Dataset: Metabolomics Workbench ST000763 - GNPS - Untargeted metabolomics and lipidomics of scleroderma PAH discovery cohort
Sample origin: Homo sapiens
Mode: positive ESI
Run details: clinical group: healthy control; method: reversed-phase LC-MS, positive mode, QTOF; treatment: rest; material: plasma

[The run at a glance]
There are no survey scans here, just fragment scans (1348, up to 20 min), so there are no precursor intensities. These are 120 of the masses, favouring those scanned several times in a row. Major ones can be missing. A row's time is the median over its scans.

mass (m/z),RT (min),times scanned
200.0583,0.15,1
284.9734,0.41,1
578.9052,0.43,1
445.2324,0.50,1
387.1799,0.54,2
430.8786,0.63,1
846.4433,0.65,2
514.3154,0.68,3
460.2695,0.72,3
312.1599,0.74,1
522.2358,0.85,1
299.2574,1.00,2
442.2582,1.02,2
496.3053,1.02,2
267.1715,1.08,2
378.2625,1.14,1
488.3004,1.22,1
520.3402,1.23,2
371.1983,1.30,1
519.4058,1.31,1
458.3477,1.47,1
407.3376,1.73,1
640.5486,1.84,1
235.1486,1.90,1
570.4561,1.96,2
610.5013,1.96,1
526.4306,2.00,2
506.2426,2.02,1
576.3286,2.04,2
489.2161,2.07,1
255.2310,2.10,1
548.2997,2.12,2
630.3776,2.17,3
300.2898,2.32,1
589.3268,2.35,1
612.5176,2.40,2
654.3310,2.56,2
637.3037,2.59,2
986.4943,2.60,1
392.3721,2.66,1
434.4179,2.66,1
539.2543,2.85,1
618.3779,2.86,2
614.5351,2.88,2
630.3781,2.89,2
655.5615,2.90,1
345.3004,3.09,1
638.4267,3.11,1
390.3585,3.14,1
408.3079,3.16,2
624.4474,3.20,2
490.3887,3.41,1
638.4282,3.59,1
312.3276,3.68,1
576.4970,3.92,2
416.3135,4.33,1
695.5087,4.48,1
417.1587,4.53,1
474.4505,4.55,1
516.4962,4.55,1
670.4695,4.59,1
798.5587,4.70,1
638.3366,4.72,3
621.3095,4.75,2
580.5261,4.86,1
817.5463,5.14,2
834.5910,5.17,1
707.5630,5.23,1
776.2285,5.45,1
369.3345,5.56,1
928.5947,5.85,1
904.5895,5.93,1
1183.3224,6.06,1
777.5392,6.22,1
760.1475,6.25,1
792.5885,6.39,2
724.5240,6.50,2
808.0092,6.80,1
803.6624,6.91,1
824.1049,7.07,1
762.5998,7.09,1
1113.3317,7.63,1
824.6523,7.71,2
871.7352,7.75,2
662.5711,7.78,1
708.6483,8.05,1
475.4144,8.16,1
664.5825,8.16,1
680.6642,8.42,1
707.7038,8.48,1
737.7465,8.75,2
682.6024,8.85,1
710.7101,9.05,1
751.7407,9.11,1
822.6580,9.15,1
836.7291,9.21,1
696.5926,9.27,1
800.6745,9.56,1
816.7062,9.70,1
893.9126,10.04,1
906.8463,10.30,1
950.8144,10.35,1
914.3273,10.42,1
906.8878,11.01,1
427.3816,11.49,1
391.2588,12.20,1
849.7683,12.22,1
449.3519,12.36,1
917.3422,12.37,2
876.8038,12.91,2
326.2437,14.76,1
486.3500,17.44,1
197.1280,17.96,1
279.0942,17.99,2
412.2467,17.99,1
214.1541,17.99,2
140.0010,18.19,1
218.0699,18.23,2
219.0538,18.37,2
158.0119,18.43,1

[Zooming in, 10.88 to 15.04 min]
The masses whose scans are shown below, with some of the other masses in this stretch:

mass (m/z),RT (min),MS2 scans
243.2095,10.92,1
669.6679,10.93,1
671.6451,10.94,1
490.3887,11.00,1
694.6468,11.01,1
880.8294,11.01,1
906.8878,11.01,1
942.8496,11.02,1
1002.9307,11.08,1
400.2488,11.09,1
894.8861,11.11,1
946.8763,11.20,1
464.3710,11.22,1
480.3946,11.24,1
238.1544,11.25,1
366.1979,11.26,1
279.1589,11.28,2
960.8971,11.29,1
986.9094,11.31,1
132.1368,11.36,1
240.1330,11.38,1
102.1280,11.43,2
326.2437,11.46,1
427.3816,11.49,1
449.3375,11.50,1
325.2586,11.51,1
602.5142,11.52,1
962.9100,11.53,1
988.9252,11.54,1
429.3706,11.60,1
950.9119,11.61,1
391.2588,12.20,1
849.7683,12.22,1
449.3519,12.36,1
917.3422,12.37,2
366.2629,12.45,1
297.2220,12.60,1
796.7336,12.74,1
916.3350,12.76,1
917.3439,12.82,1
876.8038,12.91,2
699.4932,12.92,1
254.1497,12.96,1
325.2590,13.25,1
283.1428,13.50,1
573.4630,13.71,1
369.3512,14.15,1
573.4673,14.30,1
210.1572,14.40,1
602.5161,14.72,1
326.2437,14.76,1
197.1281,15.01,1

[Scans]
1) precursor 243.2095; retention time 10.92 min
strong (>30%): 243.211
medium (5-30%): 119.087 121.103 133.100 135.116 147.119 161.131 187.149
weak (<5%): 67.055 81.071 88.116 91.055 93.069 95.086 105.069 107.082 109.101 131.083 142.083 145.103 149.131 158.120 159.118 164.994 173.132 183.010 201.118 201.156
Ion formula C18H27+; adduct and structure open. A better scan would help confirm this.

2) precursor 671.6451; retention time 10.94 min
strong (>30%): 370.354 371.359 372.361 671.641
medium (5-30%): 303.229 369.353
Best ion formula, uncertain: C44H83N2O2+. Another ion of the same compound would help confirm this.
Annotated peaks: 369.353 C27H45+; 671.641 C44H83N2O2+ (precursor)

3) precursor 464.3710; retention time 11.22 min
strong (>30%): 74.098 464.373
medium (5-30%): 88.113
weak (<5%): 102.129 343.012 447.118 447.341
Best ion formula, uncertain: C28H50NO4+. A better scan would help confirm this.

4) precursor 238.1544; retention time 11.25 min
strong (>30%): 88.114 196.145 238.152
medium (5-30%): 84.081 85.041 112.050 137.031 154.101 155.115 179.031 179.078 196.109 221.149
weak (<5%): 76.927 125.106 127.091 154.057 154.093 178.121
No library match. No formula scored well. Losses from the precursor: C2H2O to 196.145. Small ions: 85.041 C3H5N2O+, 84.081 C5H10N+.

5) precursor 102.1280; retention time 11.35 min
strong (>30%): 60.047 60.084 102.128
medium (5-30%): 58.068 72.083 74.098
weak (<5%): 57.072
Best ion formula, uncertain: C6H16N+. Much of the strong signal is not assigned to this ion.

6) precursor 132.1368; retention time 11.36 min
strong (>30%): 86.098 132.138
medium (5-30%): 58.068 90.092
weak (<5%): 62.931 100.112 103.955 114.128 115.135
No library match. No formula scored well.

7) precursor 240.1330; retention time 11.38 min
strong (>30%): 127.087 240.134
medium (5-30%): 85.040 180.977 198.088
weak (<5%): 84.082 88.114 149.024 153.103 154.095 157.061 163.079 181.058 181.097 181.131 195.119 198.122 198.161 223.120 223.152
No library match. No formula scored well. Small ions: 153.103 C8H13N2O+, 85.040 C3H5N2O+, 84.082 C5H10N+.

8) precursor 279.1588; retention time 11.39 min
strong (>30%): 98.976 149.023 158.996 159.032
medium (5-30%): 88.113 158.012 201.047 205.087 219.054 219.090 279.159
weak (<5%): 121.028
Probably not a sample metabolite as such: calcium adduct ion, CaC10H27N2O4+.

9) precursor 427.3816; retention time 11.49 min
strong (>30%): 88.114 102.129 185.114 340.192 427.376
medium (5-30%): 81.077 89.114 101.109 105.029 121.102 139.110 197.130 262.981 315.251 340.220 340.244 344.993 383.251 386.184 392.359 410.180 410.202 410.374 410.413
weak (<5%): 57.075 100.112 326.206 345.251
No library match. No formula scored well. Small ions: 121.102 C9H13+, 102.129 C6H16N+, 100.112 C6H14N+.

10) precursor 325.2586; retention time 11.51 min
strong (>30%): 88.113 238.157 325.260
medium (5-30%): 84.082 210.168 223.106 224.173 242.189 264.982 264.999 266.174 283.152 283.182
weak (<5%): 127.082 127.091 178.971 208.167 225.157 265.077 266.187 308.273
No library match. No formula scored well. Small ions: 88.113 C5H14N+, 84.082 C5H10N+.

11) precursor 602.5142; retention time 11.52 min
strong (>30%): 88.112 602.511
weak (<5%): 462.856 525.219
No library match. Candidate ion formulas, none certain: C38H68NO4+, score 0.34. Small ions: 88.112 C5H14N+.

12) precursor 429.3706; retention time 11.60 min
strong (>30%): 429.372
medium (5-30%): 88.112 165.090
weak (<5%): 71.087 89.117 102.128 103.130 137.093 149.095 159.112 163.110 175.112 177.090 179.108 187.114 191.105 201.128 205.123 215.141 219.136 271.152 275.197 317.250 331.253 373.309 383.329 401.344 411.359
Ion formula C29H49O2+; adduct and structure open. A better scan would help confirm this.

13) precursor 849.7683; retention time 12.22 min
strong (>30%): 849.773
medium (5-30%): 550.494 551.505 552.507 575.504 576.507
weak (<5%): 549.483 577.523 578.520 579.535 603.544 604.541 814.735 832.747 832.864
Best ion formula, uncertain: C53H102NO6+. The selected precursor is its M+1 isotope peak.

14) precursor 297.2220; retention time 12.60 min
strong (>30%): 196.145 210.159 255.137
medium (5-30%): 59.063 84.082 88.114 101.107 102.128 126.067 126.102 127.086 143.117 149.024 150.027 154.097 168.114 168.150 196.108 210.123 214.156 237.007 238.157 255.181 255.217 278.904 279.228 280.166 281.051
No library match. No formula scored well. Small ions: 102.128 C6H16N+.

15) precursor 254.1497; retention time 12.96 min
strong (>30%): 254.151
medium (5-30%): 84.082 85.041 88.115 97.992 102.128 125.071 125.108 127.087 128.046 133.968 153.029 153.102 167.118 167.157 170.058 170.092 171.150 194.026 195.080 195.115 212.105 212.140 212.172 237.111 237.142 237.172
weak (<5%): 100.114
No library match. No formula scored well. Losses from the precursor: C2H2O to 212.140, C5H7NO3 to 125.108. Small ions: 171.150 C9H19N2O+, 153.029 C6H5N2O3+, 125.108 C7H13N2+, 102.128 C6H16N+, 84.082 C5H10N+.

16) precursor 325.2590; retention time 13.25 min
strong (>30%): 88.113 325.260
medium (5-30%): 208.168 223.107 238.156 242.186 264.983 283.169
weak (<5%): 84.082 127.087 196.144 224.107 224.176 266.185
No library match. Candidate ion formulas, none certain: C17H33N4O2+, score 0.17. Small ions: 88.113 C5H14N+.

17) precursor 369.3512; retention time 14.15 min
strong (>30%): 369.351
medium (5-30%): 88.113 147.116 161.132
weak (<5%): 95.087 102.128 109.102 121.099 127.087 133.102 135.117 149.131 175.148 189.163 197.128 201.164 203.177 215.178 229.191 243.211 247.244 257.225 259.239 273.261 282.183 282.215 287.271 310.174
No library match. No formula scored well. Small ions: 161.132 C12H17+, 147.116 C11H15+, 135.117 C10H15+, 133.102 C10H13+, 109.102 C8H13+, 102.128 C6H16N+, 95.087 C7H11+, 88.113 C5H14N+.

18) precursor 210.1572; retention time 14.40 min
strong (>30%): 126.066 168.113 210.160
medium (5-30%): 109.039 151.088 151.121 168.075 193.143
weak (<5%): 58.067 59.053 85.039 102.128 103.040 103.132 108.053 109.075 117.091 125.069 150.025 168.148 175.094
Likely formula C11H19N3O ([M+H]+, ion C11H20N3O+).
Annotated peaks: 85.039 C3H5N2O+; 102.128 C6H16N+; 109.039 C5H5N2O+; 126.066 C5H8N3O+ (C6H12 lost); 151.088 C8H11N2O+ (C3H9N lost); 168.113 C8H14N3O+ (C3H6 lost); 210.160 C11H20N3O+ (precursor)

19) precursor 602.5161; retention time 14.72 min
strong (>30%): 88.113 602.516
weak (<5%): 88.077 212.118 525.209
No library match. Candidate ion formulas, none certain: C38H68NO4+, score 0.15. Small ions: 88.113 C5H14N+.

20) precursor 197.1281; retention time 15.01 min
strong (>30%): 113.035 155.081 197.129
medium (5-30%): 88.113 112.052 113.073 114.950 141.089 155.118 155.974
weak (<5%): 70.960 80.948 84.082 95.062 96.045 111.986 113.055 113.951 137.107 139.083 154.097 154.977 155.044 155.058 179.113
Likely formula C10H16N2O2 ([M+H]+, ion C10H17N2O2+). A better scan would help confirm this.
Annotated peaks: 88.113 C5H14N+; 96.045 C5H6NO+; 113.035 C4H5N2O2+ (C6H12 lost); 137.107 C8H13N2+ (C2H4O2 lost); 155.081 C7H11N2O2+ (C3H6 lost); 155.118 C8H15N2O+ (C2H2O lost); 197.129 C10H17N2O2+ (precursor)

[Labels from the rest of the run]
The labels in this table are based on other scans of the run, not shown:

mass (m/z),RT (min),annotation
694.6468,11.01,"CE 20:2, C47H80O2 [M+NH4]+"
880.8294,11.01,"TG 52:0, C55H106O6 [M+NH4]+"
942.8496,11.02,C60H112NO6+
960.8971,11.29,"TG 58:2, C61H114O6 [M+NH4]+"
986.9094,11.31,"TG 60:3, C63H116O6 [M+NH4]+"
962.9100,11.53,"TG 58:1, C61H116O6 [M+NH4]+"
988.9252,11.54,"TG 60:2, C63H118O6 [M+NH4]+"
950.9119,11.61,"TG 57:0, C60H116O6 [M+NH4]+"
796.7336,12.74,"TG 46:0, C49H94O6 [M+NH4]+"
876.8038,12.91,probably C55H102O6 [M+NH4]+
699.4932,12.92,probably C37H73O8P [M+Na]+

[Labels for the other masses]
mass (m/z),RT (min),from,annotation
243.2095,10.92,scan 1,probably C18H27+
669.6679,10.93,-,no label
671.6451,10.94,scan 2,tentatively C44H83N2O2+
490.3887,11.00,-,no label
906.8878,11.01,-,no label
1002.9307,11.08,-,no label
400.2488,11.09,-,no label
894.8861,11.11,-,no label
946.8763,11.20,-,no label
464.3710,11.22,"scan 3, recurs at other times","tentatively C28H50NO4+ (perhaps background, or a peak's tail)"
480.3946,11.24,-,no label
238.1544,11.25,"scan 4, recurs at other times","no label (perhaps background, or a peak's tail)"
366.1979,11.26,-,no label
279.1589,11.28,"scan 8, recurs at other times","probably a calcium adduct ion (perhaps background, or a peak's tail)"
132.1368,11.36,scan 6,no label
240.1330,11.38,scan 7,no label
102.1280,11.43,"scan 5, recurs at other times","tentatively C6H16N+ (the spectrum may be mixed) (perhaps background, or a peak's tail)"
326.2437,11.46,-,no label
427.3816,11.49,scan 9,no label
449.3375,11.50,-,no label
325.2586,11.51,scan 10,no label
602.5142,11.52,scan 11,no label
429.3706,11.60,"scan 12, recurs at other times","probably C29H49O2+ (perhaps background, or a peak's tail)"
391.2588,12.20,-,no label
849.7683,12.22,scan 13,perhaps an isotope peak of C53H102NO6+
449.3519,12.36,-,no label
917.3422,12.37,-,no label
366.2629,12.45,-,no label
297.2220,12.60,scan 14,no label
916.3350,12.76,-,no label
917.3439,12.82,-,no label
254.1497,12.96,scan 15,no label
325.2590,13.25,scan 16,no label
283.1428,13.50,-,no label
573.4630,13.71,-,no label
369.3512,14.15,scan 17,no label
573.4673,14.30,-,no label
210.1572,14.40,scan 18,probably C11H19N3O [M+H]+
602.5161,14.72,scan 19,no label
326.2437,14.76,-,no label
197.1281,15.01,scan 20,probably C10H16N2O2 [M+H]+